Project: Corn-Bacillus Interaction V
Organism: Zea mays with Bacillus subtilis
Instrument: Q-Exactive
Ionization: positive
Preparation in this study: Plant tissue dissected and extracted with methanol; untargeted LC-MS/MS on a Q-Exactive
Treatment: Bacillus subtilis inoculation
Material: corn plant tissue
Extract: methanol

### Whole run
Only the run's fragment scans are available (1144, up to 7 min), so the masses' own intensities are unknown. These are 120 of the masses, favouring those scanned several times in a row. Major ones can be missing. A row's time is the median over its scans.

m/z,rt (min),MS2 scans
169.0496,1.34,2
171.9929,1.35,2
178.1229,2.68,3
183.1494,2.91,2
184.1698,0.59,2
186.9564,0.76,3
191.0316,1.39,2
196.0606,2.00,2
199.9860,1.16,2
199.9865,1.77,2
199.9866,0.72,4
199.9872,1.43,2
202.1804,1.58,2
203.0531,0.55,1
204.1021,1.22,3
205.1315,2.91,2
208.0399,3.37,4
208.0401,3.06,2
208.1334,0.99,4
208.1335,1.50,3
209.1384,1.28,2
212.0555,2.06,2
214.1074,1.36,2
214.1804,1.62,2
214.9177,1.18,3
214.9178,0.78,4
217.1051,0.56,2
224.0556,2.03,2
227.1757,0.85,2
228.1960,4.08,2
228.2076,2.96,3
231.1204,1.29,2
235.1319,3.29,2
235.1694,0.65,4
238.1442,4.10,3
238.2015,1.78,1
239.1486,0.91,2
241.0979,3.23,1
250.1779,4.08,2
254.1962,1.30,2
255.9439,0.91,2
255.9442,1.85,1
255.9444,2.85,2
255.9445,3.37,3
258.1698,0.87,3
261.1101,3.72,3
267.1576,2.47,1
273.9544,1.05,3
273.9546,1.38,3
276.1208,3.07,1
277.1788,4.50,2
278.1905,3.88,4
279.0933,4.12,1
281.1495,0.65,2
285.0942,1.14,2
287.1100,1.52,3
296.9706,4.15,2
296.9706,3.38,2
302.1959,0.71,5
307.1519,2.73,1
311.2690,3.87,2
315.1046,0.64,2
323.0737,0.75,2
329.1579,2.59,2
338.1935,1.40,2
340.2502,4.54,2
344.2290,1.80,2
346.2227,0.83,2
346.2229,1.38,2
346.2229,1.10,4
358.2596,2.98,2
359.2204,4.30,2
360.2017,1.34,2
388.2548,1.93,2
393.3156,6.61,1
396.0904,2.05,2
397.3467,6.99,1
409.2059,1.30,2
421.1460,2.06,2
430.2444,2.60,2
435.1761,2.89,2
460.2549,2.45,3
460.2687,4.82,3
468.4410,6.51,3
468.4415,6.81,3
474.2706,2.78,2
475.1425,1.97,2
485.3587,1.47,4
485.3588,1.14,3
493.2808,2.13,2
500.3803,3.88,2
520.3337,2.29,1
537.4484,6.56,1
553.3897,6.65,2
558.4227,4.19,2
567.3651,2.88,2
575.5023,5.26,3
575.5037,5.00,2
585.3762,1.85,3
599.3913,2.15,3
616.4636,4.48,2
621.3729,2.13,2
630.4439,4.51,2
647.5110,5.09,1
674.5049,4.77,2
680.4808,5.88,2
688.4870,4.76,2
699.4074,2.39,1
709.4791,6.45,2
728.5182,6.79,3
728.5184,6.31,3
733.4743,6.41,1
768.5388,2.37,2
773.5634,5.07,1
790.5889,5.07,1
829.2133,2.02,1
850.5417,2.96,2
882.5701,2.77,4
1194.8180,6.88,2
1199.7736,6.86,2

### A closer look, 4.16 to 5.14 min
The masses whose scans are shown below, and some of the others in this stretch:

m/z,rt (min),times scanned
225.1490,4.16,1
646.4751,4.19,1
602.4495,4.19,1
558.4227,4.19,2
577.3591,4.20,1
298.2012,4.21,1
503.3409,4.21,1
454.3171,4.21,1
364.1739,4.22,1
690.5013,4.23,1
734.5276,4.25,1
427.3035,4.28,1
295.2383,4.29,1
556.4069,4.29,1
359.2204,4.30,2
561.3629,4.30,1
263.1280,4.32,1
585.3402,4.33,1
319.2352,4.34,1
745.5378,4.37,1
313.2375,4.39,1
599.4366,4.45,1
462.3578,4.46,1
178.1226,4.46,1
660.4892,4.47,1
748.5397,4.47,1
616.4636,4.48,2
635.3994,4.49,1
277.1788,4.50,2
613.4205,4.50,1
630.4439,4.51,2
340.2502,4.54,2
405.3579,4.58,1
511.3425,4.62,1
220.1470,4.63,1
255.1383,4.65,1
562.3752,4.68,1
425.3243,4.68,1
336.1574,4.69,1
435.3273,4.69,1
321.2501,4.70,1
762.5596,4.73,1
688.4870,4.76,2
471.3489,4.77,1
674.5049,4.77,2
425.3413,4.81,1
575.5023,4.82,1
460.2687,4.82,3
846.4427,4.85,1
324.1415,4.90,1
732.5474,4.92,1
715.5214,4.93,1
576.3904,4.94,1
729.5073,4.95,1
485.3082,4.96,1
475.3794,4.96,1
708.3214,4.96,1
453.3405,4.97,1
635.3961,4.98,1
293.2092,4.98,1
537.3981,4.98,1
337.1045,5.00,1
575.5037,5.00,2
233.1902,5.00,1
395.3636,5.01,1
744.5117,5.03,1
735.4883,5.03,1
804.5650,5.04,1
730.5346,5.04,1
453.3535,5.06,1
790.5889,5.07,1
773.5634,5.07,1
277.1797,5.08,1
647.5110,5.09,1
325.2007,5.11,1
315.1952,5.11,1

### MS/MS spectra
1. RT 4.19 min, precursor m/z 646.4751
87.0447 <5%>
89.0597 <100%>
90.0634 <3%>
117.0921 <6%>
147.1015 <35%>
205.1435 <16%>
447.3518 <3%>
Ion C31H68NO12+, likely [M+NH4]+ of C31H64O12; structure open.
Chance of each structure for C31H64O12 [M+NH4]+: CC(CO)OCC(C)OCC(C)OCC(C)OCC(C)OCC(C)OCC(C)OCC(C)OCC(C)OCCOCCO (in silico), p=0.13 | COCC(O)COC(C)COC(C)COC(C)COC(C)COC(C)COC(C)COC(C)COC(C)COC(C)CO, p=0.06 | CC(O)COC(C)COC(C)COC(C)COC(C)COC(C)COC(C)COC(C)COC(C)COCCOCCO (in silico), p=0.03 | none of these, p=0.78
Fragment ions: 205.1435 C10H21O4+ | 147.1015 C7H15O3+ | 89.0597 C4H9O2+ | 87.0447 C4H7O2+

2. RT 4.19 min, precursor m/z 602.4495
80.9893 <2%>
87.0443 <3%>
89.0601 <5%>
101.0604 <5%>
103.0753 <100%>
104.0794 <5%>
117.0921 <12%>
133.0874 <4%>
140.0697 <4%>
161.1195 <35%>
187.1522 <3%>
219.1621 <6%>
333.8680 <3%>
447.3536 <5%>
Ion formula C29H64NO11+; adduct and structure open. Class: Organooxygen compounds.
Fragment ions: 161.1195 C11H15N+• | 103.0753 C5H11O2+ | 101.0604 C5H9O2+ | 89.0601 C4H9O2+

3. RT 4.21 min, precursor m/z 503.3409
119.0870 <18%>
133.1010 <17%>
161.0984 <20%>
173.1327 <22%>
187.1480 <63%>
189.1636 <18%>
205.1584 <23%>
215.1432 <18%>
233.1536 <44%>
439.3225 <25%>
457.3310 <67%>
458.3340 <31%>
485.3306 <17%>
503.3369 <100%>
Ion C30H47O6+, likely [M+H]+ of C30H46O6; structure open.
Fragment ions: 503.3369 precursor | 457.3310 C29H45O4+ (loss of CH2O2) | 439.3225 C29H43O3+ (loss of CH2O2 + H2O) | 233.1536 C15H21O2+ | 215.1432 C15H19O+ | 205.1584 C14H21O+ | 189.1636 C14H21+ | 187.1480 C14H19+ | 173.1327 C13H17+ | 133.1010 C10H13+

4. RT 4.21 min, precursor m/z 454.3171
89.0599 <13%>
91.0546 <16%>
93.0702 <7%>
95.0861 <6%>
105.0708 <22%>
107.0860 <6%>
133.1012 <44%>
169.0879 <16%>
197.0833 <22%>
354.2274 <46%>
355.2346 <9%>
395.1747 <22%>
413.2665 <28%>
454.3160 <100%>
Low-mass fragments fit 133.1012 C10H13+, 107.0860 C8H11+, 95.0861 C7H11+, 93.0702 C7H9+, 91.0546 C7H7+, 89.0599 C4H9O2+.

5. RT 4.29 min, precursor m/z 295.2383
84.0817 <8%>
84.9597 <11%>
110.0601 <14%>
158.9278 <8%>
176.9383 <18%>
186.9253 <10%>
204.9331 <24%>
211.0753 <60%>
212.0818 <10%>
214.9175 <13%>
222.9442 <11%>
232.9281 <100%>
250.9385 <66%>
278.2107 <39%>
Ion formula probably C17H31N2O2+. Much of the strong signal is not assigned to this ion.

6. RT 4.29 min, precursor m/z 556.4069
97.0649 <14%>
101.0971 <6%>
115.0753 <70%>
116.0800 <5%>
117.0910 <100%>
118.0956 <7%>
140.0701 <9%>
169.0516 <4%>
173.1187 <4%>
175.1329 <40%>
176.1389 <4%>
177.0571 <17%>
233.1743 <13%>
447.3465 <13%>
Ion C27H58NO10+, likely [M+NH4]+ of C27H54O10; structure open.
Fragment ions: 233.1743 C12H25O4+ | 175.1329 C9H19O3+ | 117.0910 C6H13O2+ | 115.0753 C6H11O2+ | 101.0971 C6H13O+ | 97.0649 C6H9O+

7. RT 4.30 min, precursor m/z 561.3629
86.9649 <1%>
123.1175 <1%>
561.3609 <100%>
Elutes with scan 6, and the two masses fit one molecule, C27H54O10, as [M+NH4]+ there and [M+Na]+ here. So this ion is probably C27H54NaO10+.
Fragment ions: 561.3609 precursor | 123.1175 C9H15+

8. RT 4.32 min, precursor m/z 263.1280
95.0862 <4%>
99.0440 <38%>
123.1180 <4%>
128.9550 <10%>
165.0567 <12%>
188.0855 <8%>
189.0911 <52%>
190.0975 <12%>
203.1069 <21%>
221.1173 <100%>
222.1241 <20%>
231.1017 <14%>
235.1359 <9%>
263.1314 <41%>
Ion formula C15H19O4+; adduct and structure open.
Fragment ions: 231.1017 C14H15O3+ (loss of CH4O) | 222.1241 C13H18O3+• | 221.1173 C13H17O3+ (loss of C2H2O) | 203.1069 C13H15O2+ (loss of C2H4O2) | 189.0911 C12H13O2+ (loss of C3H6O2) | 99.0440 C5H7O2+ | 95.0862 C7H11+

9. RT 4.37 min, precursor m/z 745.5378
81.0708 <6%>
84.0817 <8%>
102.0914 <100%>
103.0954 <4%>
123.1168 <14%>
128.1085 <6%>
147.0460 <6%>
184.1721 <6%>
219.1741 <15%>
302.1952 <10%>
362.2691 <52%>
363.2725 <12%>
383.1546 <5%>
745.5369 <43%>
Ion formula probably C43H73N2O8+.
Fragment ions: 745.5369 precursor | 362.2691 C22H36NO3+ | 302.1952 C15H28NO5+ | 219.1741 C15H23O+ | 123.1168 C9H15+ | 102.0914 C5H12NO+ | 84.0817 C5H10N+ | 81.0708 C6H9+

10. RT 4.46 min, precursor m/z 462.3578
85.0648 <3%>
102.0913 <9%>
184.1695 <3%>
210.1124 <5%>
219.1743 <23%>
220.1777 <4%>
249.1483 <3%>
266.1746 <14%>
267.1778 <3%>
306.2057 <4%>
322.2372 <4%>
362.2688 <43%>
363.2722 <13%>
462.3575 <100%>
Ion C28H48NO4+, likely [M+H]+ of C28H47NO4; structure open.
Chance of each structure for C28H47NO4 [M+H]+: CC(C)(C)c1cc(CCC(=O)OCCN2C(C)(C)CC(O)CC2(C)C)cc(C(C)(C)C)c1O (in silico), p=0.18 | CC(C)(C)c1cc(CCC(=O)OC2CC(C)(C)N(CCO)C(C)(C)C2)cc(C(C)(C)C)c1O, p=0.06 | CCCCc1cc(CCC(=O)OCCN2C(C)(C)CC(O)CC2(C)C)cc(CCCC)c1O, p=0.05 | none of these, p=0.71
Fragment ions: 462.3575 precursor | 362.2688 C22H36NO3+ | 322.2372 C19H32NO3+ | 306.2057 C18H28NO3+ | 266.1746 C15H24NO3+ | 249.1483 C15H21O3+ | 219.1743 C15H23O+ | 210.1124 C11H16NO3+ | 184.1695 C11H22NO+ | 102.0913 C5H12NO+ | 85.0648 C5H9O+

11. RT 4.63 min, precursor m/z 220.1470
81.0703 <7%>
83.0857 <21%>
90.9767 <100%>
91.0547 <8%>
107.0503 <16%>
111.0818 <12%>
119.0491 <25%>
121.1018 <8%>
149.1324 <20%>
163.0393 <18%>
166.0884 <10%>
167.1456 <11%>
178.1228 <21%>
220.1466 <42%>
Low-mass fragments fit 149.1324 C11H17+, 121.1018 C9H13+, 83.0857 C6H11+.

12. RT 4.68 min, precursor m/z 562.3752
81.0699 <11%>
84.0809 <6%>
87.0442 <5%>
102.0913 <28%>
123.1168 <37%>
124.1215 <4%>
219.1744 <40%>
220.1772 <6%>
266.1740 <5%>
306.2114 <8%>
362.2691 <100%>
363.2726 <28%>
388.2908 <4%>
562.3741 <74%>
Ion formula probably C32H52NO7+.
Chance of each structure for C32H51NO7 [M+H]+: CC(C)(C)c1cc(CCC(=O)OCCN2C(C)(C)CC(OC(=O)CCC(=O)O)CC2(C)C)cc(C(C)(C)C)c1O (in silico), p=0.19 | none of these, p=0.81
Fragment ions: 562.3741 precursor | 362.2691 C22H36NO3+ | 266.1740 C15H24NO3+ | 219.1744 C15H23O+ | 123.1168 C9H15+ | 102.0913 C5H12NO+ | 87.0442 C4H7O2+ | 84.0809 C5H10N+ | 81.0699 C6H9+

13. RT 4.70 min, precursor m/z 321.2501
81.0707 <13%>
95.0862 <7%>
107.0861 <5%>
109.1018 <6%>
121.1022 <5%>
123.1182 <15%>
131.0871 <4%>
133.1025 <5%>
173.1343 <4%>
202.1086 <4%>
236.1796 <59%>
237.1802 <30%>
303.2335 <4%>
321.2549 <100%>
Low-mass fragments fit 109.1018 C8H13+, 107.0861 C8H11+, 95.0862 C7H11+, 81.0707 C6H9+.

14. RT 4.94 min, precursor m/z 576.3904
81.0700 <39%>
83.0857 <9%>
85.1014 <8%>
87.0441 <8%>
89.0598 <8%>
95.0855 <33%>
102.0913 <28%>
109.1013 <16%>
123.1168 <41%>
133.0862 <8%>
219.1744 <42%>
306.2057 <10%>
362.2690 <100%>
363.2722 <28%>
Ranked ion formulas (unconfirmed): C33H54NO7+ 0.81. If C33H54NO7+: peaks explained: 362.2690 C22H36NO3+, 306.2057 C18H28NO3+, 219.1744 C15H23O+, 123.1168 C9H15+, 109.1013 C8H13+, 102.0913 C5H12NO+, 95.0855 C7H11+, 87.0441 C4H7O2+, 85.1014 C6H13+, 83.0857 C6H11+, 81.0700 C6H9+.

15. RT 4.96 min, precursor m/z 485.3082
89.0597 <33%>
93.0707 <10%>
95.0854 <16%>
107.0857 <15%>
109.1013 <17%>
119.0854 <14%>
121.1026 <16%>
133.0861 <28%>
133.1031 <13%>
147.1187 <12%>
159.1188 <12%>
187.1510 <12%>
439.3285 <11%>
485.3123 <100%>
Low-mass fragments fit 133.0861 C6H13O3+, 119.0854 C9H11+, 109.1013 C8H13+, 107.0857 C8H11+, 95.0854 C7H11+, 93.0707 C7H9+, 89.0597 C4H9O2+.

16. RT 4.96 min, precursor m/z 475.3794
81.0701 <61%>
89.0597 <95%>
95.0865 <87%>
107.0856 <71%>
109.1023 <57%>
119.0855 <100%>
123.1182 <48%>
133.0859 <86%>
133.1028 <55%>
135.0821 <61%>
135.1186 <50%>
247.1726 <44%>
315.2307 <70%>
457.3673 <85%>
Precursor loses H2O to 457.3673. Low-mass fragments fit 119.0855 C9H11+, 107.0856 C8H11+, 89.0597 C4H9O2+, 81.0701 C6H9+.

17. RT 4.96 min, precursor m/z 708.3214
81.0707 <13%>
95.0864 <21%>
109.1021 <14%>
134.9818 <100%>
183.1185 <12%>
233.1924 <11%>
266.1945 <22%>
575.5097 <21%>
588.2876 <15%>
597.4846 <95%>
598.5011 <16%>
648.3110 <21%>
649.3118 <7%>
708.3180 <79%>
Low-mass fragments fit 95.0864 C7H11+, 81.0707 C6H9+.

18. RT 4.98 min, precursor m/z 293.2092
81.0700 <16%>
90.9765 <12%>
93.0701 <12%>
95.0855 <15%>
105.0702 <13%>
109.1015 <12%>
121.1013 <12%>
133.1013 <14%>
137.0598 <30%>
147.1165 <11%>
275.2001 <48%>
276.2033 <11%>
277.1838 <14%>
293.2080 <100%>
Ion formula probably C16H30NaO3+. Possibly formed in the source.

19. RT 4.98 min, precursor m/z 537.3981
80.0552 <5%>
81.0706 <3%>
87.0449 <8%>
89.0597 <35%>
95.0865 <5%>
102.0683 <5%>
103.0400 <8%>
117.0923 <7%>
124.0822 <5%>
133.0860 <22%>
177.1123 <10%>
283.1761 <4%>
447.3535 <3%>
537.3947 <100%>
Low-mass fragments fit 95.0865 C7H11+, 89.0597 C4H9O2+, 87.0449 C4H7O2+, 81.0706 C6H9+.

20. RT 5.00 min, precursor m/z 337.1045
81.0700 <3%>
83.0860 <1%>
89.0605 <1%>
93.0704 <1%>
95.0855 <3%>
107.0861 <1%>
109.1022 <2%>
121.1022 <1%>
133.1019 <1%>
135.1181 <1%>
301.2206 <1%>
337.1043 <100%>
Ion C18H18NaO5+, likely [M+Na]+ of C18H18O5; structure open.
Fragment ions: 337.1043 precursor | 133.1019 C10H13+ | 121.1022 C9H13+ | 107.0861 C8H11+ | 95.0855 C7H11+ | 93.0704 C7H9+ | 83.0860 C6H11+ | 81.0700 C6H9+

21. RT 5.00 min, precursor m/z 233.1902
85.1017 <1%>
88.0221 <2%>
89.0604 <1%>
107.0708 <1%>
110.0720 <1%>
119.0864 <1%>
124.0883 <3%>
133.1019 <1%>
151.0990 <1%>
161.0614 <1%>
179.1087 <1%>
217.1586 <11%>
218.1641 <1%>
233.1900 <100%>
Ion formula probably C16H25O+.
Chance of each structure for C16H24O [M+H]+: 1-(3,5-ditert-butylphenyl)ethanone, CC(=O)c1cc(C(C)(C)C)cc(C(C)(C)C)c1, p=0.16 | none of these, p=0.84
Fragment ions: 233.1900 precursor | 217.1586 C15H21O+ (loss of CH4) | 133.1019 C10H13+ | 119.0864 C9H11+ | 85.1017 C6H13+

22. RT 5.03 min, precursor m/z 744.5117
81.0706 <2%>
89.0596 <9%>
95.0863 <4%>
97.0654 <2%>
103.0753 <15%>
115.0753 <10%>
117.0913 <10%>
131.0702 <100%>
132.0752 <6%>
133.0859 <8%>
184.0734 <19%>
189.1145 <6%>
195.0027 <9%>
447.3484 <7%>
Low-mass fragments fit 117.0913 C6H13O2+, 89.0596 C4H9O2+.

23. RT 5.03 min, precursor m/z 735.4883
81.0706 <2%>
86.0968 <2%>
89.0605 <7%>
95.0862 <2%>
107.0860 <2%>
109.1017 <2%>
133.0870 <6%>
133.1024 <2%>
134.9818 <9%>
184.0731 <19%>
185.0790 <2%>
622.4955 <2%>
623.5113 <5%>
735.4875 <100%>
Low-mass fragments fit 109.1017 C8H13+, 107.0860 C8H11+, 95.0862 C7H11+, 89.0605 C4H9O2+, 86.0968 C5H12N+, 81.0706 C6H9+.

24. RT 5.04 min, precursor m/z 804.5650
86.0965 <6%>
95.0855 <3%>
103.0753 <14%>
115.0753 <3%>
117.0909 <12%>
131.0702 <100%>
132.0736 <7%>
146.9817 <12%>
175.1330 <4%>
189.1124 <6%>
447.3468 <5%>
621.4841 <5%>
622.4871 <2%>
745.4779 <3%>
Ion formula probably C39H82NO15+. This scan alone may not settle the call.
Fragment ions: 189.1124 C9H17O4+ | 175.1330 C9H19O3+ | 131.0702 C6H11O3+ | 117.0909 C6H13O2+ | 103.0753 C5H11O2+

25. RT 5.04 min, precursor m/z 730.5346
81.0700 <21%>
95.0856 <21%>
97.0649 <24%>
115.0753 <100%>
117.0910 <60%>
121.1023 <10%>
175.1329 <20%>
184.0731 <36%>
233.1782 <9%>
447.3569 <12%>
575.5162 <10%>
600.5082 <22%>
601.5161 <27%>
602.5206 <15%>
Ion formula probably C40H77NO8P+. This scan alone may not settle the call.
Fragment ions: 601.5161 C39H69O4+ | 600.5082 C35H71NO4P+ | 575.5162 C34H72O4P+ | 184.0731 C5H15NO4P+ | 175.1329 C9H19O3+ | 117.0910 C6H13O2+ | 115.0753 C6H11O2+ | 97.0649 C6H9O+ | 95.0856 C7H11+ | 81.0700 C6H9+

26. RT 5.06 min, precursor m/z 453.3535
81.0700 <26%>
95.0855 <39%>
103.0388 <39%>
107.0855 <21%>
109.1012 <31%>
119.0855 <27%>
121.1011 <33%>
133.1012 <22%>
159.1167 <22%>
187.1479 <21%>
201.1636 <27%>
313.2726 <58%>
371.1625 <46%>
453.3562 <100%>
Low-mass fragments fit 159.1167 C12H15+, 133.1012 C10H13+, 121.1011 C9H13+, 119.0855 C9H11+, 109.1012 C8H13+, 107.0855 C8H11+, 103.0388 C4H7O3+, 95.0855 C7H11+, 81.0700 C6H9+.

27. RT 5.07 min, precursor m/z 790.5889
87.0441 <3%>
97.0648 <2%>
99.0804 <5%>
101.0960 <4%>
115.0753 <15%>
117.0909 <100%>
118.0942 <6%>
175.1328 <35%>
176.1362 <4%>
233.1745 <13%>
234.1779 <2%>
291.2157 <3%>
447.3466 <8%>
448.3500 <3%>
Likely CC(O)COC(C)COC(C)COC(C)COC(C)COC(C)COC(C)COC(C)COC(C)COC(C)COC(C)COC(C)COC(C)CO (C39H80O14, [M+NH4]+). Class: Organooxygen compounds.
Chance of each structure for C39H80O14 [M+NH4]+: CC(O)COC(C)COC(C)COC(C)COC(C)COC(C)COC(C)COC(C)COC(C)COC(C)COC(C)COC(C)COC(C)CO, p=0.76 | none of these, p=0.24
Fragment ions: 233.1745 C12H25O4+ | 175.1328 C9H19O3+ | 117.0909 C6H13O2+ | 115.0753 C6H11O2+ | 101.0960 C6H13O+ | 99.0804 C6H11O+

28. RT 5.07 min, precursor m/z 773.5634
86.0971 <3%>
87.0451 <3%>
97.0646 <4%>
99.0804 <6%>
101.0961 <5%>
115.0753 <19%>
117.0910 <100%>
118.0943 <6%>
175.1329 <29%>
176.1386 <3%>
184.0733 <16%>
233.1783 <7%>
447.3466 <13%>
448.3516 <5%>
Comes out with scan 27, and the two masses fit one molecule, C39H80O14, as [M+NH4]+ there and [M+H]+ here. [M+H]+ of C39H80O14; best candidate, uncertain: CC(O)COC(C)COC(C)COC(C)COC(C)COC(C)COC(C)COC(C)COC(C)COC(C)COC(C)COC(C)COC(C)CO.
Chance of each structure for C39H80O14 [M+H]+: CC(O)COC(C)COC(C)COC(C)COC(C)COC(C)COC(C)COC(C)COC(C)COC(C)COC(C)COC(C)COC(C)CO, p=0.64 | none of these, p=0.36
Fragment ions: 175.1329 C9H19O3+ | 117.0910 C6H13O2+ | 115.0753 C6H11O2+ | 101.0961 C6H13O+ | 99.0804 C6H11O+

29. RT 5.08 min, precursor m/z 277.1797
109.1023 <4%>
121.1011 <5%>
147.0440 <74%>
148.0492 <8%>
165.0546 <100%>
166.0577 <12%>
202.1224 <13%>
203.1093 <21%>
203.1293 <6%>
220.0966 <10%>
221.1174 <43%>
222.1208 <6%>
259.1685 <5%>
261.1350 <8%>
[M+H]+ of C17H24O3; best candidate, uncertain: 3,5-Di-tert-butyl-4-hydroxycinnamic acid, (E)-, CC(C)(C)c1cc(C=CC(=O)O)cc(C(C)(C)C)c1O. Class: Cinnamic acids and derivatives.
Chance of each structure for C17H24O3 [M+H]+: 3,5-Di-tert-butyl-4-hydroxycinnamic acid, (E)-, CC(C)(C)c1cc(C=CC(=O)O)cc(C(C)(C)C)c1O, p=0.67 | 6,8-ditert-butyl-2-hydroxy-2,3-dihydrochromen-4-one, CC(C)(C)c1cc2c(c(C(C)(C)C)c1)OC(O)CC2=O, p=0.04 | none of these, p=0.29
Fragment ions: 259.1685 C17H23O2+ (loss of H2O) | 221.1174 C13H17O3+ (loss of C4H8) | 165.0546 C9H9O3+ | 147.0440 C9H7O2+ | 121.1011 C9H13+

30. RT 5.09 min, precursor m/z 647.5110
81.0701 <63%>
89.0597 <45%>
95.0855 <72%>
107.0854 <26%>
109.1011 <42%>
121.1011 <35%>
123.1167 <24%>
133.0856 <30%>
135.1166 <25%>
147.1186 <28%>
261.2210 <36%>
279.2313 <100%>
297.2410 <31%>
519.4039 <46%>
Low-mass fragments fit 135.1166 C10H15+, 123.1167 C9H15+, 121.1011 C9H13+, 109.1011 C8H13+, 107.0854 C8H11+, 95.0855 C7H11+, 89.0597 C4H9O2+, 81.0701 C6H9+.

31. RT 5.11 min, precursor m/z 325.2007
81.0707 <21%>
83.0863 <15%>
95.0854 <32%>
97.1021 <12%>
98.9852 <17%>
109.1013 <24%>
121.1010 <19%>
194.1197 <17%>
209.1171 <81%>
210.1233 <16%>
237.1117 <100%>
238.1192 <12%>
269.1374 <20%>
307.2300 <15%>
Ion C18H29O5+, likely [M+H]+ of C18H28O5; structure open.
Fragment ions: 269.1374 C14H21O5+ (loss of C4H8) | 238.1192 C13H18O4+• | 237.1117 C13H17O4+ (loss of C5H12O) | 209.1171 C12H17O3+ | 121.1010 C9H13+ | 109.1013 C8H13+ | 97.1021 C7H13+ | 95.0854 C7H11+ | 83.0863 C6H11+ | 81.0707 C6H9+

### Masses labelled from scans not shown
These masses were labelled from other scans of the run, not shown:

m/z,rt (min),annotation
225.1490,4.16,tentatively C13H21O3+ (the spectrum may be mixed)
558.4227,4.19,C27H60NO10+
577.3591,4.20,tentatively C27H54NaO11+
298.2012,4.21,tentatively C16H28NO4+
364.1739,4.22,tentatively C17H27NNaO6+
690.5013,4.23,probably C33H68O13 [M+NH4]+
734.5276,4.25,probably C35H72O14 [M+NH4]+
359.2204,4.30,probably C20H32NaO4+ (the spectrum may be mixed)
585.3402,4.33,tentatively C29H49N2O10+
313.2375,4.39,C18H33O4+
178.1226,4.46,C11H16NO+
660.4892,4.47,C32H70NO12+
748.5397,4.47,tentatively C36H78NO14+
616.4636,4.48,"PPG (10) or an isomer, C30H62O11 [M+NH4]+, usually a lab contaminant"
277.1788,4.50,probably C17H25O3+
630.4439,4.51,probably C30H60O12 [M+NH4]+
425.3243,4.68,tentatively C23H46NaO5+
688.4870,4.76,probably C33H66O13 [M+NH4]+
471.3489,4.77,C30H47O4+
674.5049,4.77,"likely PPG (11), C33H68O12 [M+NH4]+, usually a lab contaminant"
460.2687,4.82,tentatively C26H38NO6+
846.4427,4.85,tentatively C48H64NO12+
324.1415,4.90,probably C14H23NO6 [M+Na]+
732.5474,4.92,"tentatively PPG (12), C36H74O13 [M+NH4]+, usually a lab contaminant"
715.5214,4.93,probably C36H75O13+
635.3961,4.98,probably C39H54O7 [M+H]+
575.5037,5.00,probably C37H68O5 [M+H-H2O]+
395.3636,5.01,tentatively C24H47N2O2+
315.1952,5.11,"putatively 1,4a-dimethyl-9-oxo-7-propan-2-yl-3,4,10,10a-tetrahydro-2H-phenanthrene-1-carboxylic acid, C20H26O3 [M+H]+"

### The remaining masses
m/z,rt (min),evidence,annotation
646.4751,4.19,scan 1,probably C31H64O12 [M+NH4]+
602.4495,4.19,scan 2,C29H64NO11+
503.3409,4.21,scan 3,probably C30H46O6 [M+H]+
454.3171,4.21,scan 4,no label
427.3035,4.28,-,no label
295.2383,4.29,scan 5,tentatively C17H31N2O2+ (the spectrum may be mixed)
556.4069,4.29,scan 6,probably C27H54O10 [M+NH4]+
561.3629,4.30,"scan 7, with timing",probably [M+Na]+ of the molecule that gives 556.4069 (C27H54O10)
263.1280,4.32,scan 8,C15H19O4+
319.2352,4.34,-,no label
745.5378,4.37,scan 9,tentatively C43H73N2O8+
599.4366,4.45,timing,"probably [M+H]+ of the molecule that gives 616.4636 (PPG (10) or an isomer), usually a lab contaminant"
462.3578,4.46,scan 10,probably C28H47NO4 [M+H]+
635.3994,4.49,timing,probably [M+Na]+ of the molecule that gives 630.4439 (C30H60O12)
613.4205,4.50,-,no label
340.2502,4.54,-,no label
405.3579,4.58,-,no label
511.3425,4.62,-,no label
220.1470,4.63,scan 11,no label
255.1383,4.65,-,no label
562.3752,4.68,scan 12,tentatively C32H52NO7+
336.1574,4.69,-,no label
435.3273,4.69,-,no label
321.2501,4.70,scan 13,no label
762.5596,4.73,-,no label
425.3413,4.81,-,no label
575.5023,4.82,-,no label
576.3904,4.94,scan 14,no label
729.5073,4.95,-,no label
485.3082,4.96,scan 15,no label
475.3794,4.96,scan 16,no label
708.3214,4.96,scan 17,no label
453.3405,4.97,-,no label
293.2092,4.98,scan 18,tentatively C16H30NaO3+
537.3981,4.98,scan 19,no label
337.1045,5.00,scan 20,probably C18H18O5 [M+Na]+
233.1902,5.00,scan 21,tentatively C16H25O+
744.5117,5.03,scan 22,no label
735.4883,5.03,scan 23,no label
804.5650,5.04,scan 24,tentatively C39H82NO15+
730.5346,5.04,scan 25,tentatively C40H77NO8P+
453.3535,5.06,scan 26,no label
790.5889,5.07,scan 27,"likely CC(O)COC(C)COC(C)COC(C)COC(C)COC(C)COC(C)COC(C)COC(C)COC(C)COC(C)COC(C)COC(C)CO, C39H80O14 [M+NH4]+, usually a lab contaminant"
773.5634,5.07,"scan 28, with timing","probably [M+H]+ of the molecule that gives 790.5889 (C39H80O14), usually a lab contaminant"
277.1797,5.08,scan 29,"tentatively 3,5-Di-tert-butyl-4-hydroxycinnamic acid, (E)-, C17H24O3 [M+H]+, usually a lab contaminant"
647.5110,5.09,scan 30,no label
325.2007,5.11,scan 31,probably C18H28O5 [M+H]+

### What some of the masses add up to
- At 4.29 min, 2 masses probably come from one molecule, C27H54O10: 556.4069 [M+NH4]+ and 561.3629 [M+Na]+.
- At 4.48 min, 2 masses probably come from one molecule, PPG (10) or an isomer (C30H62O11), usually a lab contaminant: 616.4636 [M+NH4]+ and 599.4366 [M+H]+.
- At 4.51 min, 2 masses probably come from one molecule, C30H60O12: 630.4439 [M+NH4]+ and 635.3994 [M+Na]+.
- At 5.07 min, 2 masses probably come from one molecule, likely CC(O)COC(C)COC(C)COC(C)COC(C)COC(C)COC(C)COC(C)COC(C)COC(C)COC(C)COC(C)COC(C)CO (C39H80O14), usually a lab contaminant: 790.5889 [M+NH4]+ and 773.5634 [M+H]+.